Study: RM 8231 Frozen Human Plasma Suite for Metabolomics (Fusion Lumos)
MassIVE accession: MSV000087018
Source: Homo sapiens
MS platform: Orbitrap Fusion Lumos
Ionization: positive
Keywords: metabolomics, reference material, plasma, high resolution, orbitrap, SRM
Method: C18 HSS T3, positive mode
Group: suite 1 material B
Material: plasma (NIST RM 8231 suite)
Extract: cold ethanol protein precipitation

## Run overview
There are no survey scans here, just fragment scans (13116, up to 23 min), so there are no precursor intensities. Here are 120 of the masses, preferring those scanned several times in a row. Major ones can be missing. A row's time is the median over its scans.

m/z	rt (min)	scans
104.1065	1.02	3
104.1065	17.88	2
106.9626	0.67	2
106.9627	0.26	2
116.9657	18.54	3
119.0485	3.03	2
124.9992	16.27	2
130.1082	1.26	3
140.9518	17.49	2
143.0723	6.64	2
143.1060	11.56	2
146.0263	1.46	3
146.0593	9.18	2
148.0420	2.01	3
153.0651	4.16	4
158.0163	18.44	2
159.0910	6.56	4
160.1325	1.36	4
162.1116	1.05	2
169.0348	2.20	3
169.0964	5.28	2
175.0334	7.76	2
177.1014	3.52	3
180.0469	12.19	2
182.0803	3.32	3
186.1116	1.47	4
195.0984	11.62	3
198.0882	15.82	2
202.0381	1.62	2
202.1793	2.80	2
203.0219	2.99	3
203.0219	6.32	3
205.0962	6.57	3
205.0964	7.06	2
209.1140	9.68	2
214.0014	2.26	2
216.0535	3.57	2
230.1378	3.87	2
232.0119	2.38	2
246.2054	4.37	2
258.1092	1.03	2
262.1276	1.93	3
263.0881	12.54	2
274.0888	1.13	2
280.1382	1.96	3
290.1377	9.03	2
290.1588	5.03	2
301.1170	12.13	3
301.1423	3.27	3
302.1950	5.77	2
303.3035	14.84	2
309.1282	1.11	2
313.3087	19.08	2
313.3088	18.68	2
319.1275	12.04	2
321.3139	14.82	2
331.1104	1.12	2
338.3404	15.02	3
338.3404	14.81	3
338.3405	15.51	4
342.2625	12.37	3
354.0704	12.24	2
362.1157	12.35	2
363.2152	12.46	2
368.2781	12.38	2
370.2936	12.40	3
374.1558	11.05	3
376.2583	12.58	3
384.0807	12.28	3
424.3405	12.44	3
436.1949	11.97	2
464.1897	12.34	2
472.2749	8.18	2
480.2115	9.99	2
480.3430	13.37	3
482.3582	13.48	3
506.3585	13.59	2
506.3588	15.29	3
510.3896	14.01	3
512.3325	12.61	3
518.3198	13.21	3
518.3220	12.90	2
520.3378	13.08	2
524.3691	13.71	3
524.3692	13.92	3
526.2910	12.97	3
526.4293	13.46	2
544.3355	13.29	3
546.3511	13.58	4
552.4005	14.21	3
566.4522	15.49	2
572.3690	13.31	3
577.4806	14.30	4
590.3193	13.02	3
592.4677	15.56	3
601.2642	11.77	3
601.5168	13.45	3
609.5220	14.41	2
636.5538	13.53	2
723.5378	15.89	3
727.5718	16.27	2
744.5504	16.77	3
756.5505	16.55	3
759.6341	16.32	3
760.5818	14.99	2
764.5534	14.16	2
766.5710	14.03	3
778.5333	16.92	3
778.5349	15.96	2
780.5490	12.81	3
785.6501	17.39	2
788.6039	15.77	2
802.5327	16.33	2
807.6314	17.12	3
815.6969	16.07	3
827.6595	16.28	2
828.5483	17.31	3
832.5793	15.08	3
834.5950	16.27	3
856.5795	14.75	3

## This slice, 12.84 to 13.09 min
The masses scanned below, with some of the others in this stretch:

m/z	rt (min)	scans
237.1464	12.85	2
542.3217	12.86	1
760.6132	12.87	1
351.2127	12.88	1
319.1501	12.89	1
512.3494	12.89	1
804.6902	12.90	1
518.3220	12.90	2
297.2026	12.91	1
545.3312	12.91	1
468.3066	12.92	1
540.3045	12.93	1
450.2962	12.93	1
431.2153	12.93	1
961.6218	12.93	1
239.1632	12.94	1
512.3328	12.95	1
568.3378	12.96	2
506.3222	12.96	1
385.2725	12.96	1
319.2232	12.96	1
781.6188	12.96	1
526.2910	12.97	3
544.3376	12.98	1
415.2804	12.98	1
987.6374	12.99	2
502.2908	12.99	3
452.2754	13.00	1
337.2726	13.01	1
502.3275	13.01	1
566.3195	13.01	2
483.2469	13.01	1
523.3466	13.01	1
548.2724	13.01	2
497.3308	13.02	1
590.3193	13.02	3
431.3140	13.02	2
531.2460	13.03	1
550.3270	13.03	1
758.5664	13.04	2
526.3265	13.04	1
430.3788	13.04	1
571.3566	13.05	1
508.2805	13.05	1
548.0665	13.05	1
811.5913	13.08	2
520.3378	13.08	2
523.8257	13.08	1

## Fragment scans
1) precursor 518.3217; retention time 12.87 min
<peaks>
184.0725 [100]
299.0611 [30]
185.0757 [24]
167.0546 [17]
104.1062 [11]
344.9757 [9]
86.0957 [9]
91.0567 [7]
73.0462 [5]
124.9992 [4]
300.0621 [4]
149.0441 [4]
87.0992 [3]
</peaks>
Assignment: Fragments are those of a lysophosphatidylcholine. Mass fits LPC 18:3, C26H48NO7P, as [M+H]+. The chain is known only by its carbons and double bonds.
Peak assignments:
  86.0957 = C5H12N+
  104.1062 = C5H14NO+
  124.9992 = C2H6O4P+
  184.0725 = C5H15NO4P+

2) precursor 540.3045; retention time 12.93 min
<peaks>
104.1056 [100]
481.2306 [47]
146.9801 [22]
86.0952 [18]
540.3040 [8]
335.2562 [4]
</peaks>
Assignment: Appears at about the same time as scan 1, and the two masses fit one molecule, C26H48NO7P, as [M+H]+ there and [M+Na]+ here. That would make the ion C26H48NNaO7P+.
Peak assignments:
  86.0952 = C5H12N+
  104.1056 = C5H14NO+
  146.9801 = C2H5NaO4P+
  335.2562 = C21H35O3+
  481.2306 = C23H39NaO7P+ (loss of C3H9N)
  540.3040 = precursor

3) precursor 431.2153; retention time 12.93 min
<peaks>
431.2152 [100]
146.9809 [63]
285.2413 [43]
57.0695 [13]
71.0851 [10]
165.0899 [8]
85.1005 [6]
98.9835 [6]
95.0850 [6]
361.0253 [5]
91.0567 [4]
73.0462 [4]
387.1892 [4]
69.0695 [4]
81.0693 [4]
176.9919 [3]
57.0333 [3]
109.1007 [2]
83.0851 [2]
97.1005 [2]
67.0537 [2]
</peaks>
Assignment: Small ions: 165.0899 C10H13O2+, 95.0850 C7H11+, 85.1005 C6H13+, 81.0693 C6H9+, 71.0851 C5H11+, 69.0695 C5H9+, 57.0695 C4H9+.

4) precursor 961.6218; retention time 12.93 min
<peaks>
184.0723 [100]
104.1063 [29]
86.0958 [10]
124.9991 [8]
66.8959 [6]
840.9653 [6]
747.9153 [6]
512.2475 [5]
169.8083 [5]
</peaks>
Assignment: Small ions: 104.1063 C5H14NO+, 86.0958 C5H12N+.

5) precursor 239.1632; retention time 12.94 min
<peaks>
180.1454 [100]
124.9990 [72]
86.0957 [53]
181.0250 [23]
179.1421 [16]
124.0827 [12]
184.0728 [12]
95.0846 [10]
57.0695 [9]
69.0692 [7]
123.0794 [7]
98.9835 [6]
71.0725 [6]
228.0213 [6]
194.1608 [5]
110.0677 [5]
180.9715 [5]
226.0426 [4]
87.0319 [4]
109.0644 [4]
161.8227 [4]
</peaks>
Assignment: Mass differences fit C2H4O2 to 179.1421. Small ions: 123.0794 C8H11O+, 95.0846 C7H11+, 86.0957 C5H12N+, 69.0692 C5H9+, 57.0695 C4H9+.

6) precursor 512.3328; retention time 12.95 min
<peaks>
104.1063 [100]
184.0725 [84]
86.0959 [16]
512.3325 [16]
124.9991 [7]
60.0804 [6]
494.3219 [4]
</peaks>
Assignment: A weak lead: LPC 16:0;O, C24H50NO8P, [M+H]+. (p = 0.99).
Peak assignments:
  60.0804 = C3H10N+
  86.0959 = C5H12N+
  104.1063 = C5H14NO+
  124.9991 = C2H6O4P+
  184.0725 = C5H15NO4P+
  494.3219 = C24H49NO7P+ (loss of H2O)
  512.3325 = precursor

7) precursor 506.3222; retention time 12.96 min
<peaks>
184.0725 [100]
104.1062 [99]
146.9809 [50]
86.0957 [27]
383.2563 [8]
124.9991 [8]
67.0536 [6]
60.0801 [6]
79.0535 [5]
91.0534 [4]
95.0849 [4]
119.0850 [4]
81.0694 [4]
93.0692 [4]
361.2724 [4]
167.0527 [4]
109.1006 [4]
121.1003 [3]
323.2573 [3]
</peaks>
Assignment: Likely formula C25H48NO7P ([M+H]+, ion C25H49NO7P+). (p = 0.92).
Peak assignments:
  60.0801 = C3H10N+
  67.0536 = C5H7+
  79.0535 = C6H7+
  86.0957 = C5H12N+
  91.0534 = C7H7+
  95.0849 = C7H11+
  104.1062 = C5H14NO+
  119.0850 = C9H11+
  124.9991 = C2H6O4P+
  184.0725 = C5H15NO4P+

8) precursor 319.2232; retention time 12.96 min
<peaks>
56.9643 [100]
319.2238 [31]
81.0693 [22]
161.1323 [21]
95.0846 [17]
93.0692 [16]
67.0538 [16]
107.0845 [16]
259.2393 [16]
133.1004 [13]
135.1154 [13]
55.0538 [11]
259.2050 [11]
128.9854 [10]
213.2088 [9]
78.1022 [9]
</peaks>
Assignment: Best ion formula, uncertain: C18H32NaO3+. A better scan would help confirm this.

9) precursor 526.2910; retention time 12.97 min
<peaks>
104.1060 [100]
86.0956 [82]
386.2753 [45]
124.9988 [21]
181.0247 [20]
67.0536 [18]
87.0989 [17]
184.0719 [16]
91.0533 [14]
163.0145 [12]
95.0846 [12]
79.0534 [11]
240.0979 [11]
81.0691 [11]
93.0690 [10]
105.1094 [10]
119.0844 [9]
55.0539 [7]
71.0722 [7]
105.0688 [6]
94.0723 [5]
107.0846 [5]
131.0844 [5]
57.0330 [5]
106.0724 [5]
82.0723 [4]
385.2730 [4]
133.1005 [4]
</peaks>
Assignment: Likely formula C27H44NO7P ([M+H]+, ion C27H45NO7P+). A better scan would help confirm this. (p = 0.73).
Peak assignments:
  55.0539 = C4H7+
  57.0330 = C3H5O+
  67.0536 = C5H7+
  79.0534 = C6H7+
  81.0691 = C6H9+
  86.0956 = C5H12N+
  91.0533 = C7H7+
  93.0690 = C7H9+
  95.0846 = C7H11+
  104.1060 = C5H14NO+
  105.0688 = C8H9+
  107.0846 = C8H11+
  119.0844 = C9H11+
  124.9988 = C2H6O4P+
  131.0844 = C10H11+
  133.1005 = C10H13+
  163.0145 = C5H8O4P+
  181.0247 = C5H10O5P+
  184.0719 = C5H15NO4P+
  240.0979 = C8H19NO5P+

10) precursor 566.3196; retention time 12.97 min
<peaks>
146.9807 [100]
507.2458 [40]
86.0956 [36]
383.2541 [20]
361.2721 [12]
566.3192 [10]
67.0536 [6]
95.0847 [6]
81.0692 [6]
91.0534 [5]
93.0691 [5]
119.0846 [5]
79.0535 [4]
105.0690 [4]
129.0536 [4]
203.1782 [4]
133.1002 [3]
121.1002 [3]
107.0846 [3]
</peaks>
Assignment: Likely formula C28H50NO7P ([M+Na]+, ion C28H50NNaO7P+). (p = 0.98). Likely class: Glycerophospholipids.
Peak assignments:
  67.0536 = C5H7+
  79.0535 = C6H7+
  81.0692 = C6H9+
  86.0956 = C5H12N+
  91.0534 = C7H7+
  93.0691 = C7H9+
  95.0847 = C7H11+
  119.0846 = C9H11+
  146.9807 = C2H5NaO4P+
  361.2721 = C23H37O3+
  507.2458 = C25H41NaO7P+ (loss of C3H9N)
  566.3192 = precursor

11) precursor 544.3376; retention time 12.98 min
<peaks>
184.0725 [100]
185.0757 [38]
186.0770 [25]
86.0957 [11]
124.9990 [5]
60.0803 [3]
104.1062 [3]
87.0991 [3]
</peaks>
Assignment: Elutes with scan 10, and the two masses fit one molecule, C28H50NO7P, as [M+Na]+ there and [M+H]+ here. Lipid: LPC 20:4 (C28H50NO7P, [M+H]+).
Peak assignments:
  86.0957 = C5H12N+
  124.9990 = C2H6O4P+
  184.0725 = C5H15NO4P+

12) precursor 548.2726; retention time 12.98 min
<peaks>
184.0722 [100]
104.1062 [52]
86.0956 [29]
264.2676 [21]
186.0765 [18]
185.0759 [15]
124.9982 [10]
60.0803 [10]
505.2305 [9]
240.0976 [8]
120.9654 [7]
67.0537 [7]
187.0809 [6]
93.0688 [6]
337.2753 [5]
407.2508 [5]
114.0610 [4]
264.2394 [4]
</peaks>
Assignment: Appears at about the same time as scan 9, and together they fit one molecule, C27H44NO7P, as [M+H]+ there and [M+Na]+ here. So this ion is probably C27H44NNaO7P+.
Peak assignments:
  60.0803 = C3H10N+
  67.0537 = C5H7+
  86.0956 = C5H12N+
  93.0688 = C7H9+
  104.1062 = C5H14NO+
  264.2676 = C18H34N+
  505.2305 = C25H39NaO7P+ (loss of C2H5N)

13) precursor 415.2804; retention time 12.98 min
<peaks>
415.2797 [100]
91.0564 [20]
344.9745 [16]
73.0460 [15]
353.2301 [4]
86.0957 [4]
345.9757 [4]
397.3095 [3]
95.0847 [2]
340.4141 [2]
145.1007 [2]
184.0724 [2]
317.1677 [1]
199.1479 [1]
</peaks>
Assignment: Small ions: 95.0847 C7H11+, 86.0957 C5H12N+.

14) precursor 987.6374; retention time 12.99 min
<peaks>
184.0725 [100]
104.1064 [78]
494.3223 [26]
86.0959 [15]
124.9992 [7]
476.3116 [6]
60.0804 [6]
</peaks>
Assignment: Best ion formula, uncertain: C48H97N2O14P2+. (p = 0.88). Likely class: Glycerophospholipids.
Peak assignments:
  60.0804 = C3H10N+
  86.0959 = C5H12N+
  104.1064 = C5H14NO+
  124.9992 = C2H6O4P+
  184.0725 = C5H15NO4P+
  494.3223 = C31H44NO4+

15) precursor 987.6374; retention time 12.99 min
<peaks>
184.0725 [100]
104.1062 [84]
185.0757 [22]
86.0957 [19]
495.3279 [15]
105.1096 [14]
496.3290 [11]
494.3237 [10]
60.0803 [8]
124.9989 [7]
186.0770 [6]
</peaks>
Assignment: Best ion formula, uncertain: C48H97N2O14P2+. (p = 0.88).
Peak assignments:
  60.0803 = C3H10N+
  86.0957 = C5H12N+
  104.1062 = C5H14NO+
  124.9989 = C2H6O4P+
  184.0725 = C5H15NO4P+
  494.3237 = C31H44NO4+

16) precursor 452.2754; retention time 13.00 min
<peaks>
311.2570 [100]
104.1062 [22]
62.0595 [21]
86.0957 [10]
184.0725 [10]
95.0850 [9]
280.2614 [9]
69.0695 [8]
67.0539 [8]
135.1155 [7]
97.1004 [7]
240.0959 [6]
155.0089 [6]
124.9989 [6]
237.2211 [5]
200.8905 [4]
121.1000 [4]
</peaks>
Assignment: Ion formula C21H43NO7P+; adduct and structure open.

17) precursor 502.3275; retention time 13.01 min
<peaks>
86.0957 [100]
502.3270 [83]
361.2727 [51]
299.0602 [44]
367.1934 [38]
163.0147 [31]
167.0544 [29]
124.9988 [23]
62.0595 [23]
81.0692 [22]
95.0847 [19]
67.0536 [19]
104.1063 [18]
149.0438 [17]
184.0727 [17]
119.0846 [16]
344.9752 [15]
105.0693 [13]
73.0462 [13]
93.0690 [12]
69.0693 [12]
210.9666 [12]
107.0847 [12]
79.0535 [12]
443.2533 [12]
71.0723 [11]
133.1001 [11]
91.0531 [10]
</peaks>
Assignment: Best ion formula, uncertain: C26H49NO6P+. A better scan would help confirm this. (p = 0.74).
Peak assignments:
  62.0595 = C2H8NO+
  67.0536 = C5H7+
  69.0693 = C5H9+
  79.0535 = C6H7+
  81.0692 = C6H9+
  86.0957 = C5H12N+
  91.0531 = C7H7+
  93.0690 = C7H9+
  95.0847 = C7H11+
  104.1063 = C5H14NO+
  105.0693 = C8H9+
  107.0847 = C8H11+
  119.0846 = C9H11+
  124.9988 = C2H6O4P+
  133.1001 = C10H13+
  163.0147 = C5H8O4P+
  184.0727 = C5H15NO4P+
  443.2533 = C23H40O6P+ (loss of C3H9N)
  502.3270 = precursor

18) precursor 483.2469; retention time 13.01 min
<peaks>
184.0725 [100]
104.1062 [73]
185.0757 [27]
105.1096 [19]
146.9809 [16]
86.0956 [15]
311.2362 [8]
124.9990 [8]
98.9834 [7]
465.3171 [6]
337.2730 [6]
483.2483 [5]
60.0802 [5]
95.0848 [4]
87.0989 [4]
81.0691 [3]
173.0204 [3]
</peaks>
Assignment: Small ions: 104.1062 C5H14NO+, 86.0956 C5H12N+.

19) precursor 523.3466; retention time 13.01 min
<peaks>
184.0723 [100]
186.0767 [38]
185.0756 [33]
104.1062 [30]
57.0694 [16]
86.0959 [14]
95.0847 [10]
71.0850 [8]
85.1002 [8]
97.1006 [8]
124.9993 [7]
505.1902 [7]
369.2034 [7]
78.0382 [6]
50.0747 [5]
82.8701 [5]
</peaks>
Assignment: Small ions: 104.1062 C5H14NO+, 97.1006 C7H13+, 95.0847 C7H11+, 86.0959 C5H12N+, 85.1002 C6H13+, 71.0850 C5H11+, 57.0694 C4H9+.

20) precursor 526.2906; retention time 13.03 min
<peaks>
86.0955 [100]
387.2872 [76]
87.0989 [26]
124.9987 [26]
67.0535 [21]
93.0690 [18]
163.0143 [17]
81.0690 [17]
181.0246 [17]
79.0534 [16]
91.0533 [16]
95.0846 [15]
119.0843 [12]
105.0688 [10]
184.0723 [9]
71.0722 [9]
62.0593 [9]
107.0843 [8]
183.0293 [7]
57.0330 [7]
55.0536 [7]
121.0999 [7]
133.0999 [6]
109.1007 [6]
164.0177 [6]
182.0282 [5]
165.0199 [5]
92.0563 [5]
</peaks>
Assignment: Likely formula C27H44NO7P ([M+H]+, ion C27H45NO7P+). A better scan would help confirm this. (p = 0.71).
Peak assignments:
  55.0536 = C4H7+
  57.0330 = C3H5O+
  62.0593 = C2H8NO+
  67.0535 = C5H7+
  79.0534 = C6H7+
  81.0690 = C6H9+
  86.0955 = C5H12N+
  91.0533 = C7H7+
  93.0690 = C7H9+
  95.0846 = C7H11+
  105.0688 = C8H9+
  107.0843 = C8H11+
  109.1007 = C8H13+
  119.0843 = C9H11+
  121.0999 = C9H13+
  124.9987 = C2H6O4P+
  133.0999 = C10H13+
  163.0143 = C5H8O4P+
  181.0246 = C5H10O5P+
  184.0723 = C5H15NO4P+
  387.2872 = C25H39O3+

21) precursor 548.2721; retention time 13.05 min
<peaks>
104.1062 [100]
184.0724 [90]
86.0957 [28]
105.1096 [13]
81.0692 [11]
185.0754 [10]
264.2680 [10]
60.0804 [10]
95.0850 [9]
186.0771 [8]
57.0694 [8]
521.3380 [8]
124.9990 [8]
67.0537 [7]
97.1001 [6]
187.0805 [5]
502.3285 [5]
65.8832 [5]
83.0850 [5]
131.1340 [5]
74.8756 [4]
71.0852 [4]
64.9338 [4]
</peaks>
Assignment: Appears at about the same time as scan 9, and together they fit one molecule, C27H44NO7P, as [M+H]+ there and [M+Na]+ here. A weak lead: LPE 22:6, C27H44NO7P, [M+Na]+. A better scan would help confirm this. (p = 0.54).
Peak assignments:
  57.0694 = C4H9+
  60.0804 = C3H10N+
  67.0537 = C5H7+
  71.0852 = C5H11+
  81.0692 = C6H9+
  83.0850 = C6H11+
  86.0957 = C5H12N+
  95.0850 = C7H11+
  97.1001 = C7H13+
  104.1062 = C5H14NO+

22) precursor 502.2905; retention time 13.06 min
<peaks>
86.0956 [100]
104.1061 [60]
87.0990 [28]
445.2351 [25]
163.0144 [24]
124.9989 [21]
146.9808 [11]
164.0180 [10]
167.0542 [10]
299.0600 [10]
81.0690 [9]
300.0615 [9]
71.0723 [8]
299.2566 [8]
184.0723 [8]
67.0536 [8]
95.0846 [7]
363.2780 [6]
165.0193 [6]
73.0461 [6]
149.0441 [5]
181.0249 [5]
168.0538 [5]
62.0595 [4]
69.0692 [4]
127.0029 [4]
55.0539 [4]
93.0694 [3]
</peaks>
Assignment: A weak lead: LPC 15:1, C23H46NO7P, [M+Na]+. This ion alone may not settle the call. (p = 0.52).
Peak assignments:
  62.0595 = C2H8NO+
  67.0536 = C5H7+
  69.0692 = C5H9+
  81.0690 = C6H9+
  86.0956 = C5H12N+
  95.0846 = C7H11+
  104.1061 = C5H14NO+
  146.9808 = C2H5NaO4P+
  299.2566 = C18H35O3+

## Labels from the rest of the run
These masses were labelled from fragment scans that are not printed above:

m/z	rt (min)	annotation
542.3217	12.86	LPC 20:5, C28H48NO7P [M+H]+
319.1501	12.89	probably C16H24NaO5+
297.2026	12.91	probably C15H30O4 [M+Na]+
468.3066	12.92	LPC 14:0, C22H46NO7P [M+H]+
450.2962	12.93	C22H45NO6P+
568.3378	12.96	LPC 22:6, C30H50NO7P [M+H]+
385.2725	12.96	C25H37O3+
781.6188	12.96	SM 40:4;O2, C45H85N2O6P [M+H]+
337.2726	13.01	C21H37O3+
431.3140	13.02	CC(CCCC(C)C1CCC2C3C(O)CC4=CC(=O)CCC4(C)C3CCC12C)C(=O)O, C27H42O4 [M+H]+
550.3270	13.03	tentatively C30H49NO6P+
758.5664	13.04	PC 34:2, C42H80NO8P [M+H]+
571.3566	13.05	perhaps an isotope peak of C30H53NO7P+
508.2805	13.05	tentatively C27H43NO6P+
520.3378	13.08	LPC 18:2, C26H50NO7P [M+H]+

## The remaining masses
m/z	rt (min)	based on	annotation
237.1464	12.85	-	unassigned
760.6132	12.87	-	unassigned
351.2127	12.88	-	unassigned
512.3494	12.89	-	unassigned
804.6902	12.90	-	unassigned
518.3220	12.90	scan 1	LPC 18:3, C26H48NO7P [M+H]+
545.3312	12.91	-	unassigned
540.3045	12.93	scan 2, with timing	probably [M+Na]+ of the molecule that gives 518.3220 (LPC 18:3)
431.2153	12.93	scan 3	unassigned
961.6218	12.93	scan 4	unassigned
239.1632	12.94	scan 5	unassigned
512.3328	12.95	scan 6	tentatively LPC 16:0;O, C24H50NO8P [M+H]+
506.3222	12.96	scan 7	probably C25H48NO7P [M+H]+
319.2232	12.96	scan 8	tentatively C18H32NaO3+
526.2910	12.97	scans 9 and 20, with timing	probably [M+H]+ of the molecule that gives 548.2724 (tentatively LPE 22:6)
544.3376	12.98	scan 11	LPC 20:4, C28H50NO7P [M+H]+
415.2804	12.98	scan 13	unassigned
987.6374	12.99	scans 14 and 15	tentatively C48H97N2O14P2+
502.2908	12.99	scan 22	tentatively LPC 15:1, C23H46NO7P [M+Na]+
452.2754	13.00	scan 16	probably C21H43NO7P+
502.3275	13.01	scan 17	tentatively C26H49NO6P+
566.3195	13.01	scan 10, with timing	probably [M+Na]+ of the molecule that gives 544.3376 (LPC 20:4)
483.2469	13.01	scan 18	unassigned
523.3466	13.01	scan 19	unassigned
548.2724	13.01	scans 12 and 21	tentatively LPE 22:6, C27H44NO7P [M+Na]+
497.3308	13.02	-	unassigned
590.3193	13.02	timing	probably [M+Na]+ of the molecule that gives 568.3378 (LPC 22:6)
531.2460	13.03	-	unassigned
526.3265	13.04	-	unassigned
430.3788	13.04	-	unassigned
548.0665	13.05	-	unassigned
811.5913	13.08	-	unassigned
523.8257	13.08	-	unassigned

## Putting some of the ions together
- At 12.90 min, 2 masses probably come from one molecule, LPC 18:3 (C26H48NO7P): 518.3220 [M+H]+ and 540.3045 [M+Na]+.
- At 12.96 min, 2 masses probably come from one molecule, LPC 22:6 (C30H50NO7P): 568.3378 [M+H]+ and 590.3193 [M+Na]+.
- At 12.98 min, 2 masses probably come from one molecule, LPC 20:4 (C28H50NO7P): 544.3376 [M+H]+ and 566.3195 [M+Na]+.
- At 13.01 min, 2 masses probably come from one molecule, tentatively LPE 22:6 (C27H44NO7P): 548.2724 [M+Na]+ and 526.2910 [M+H]+.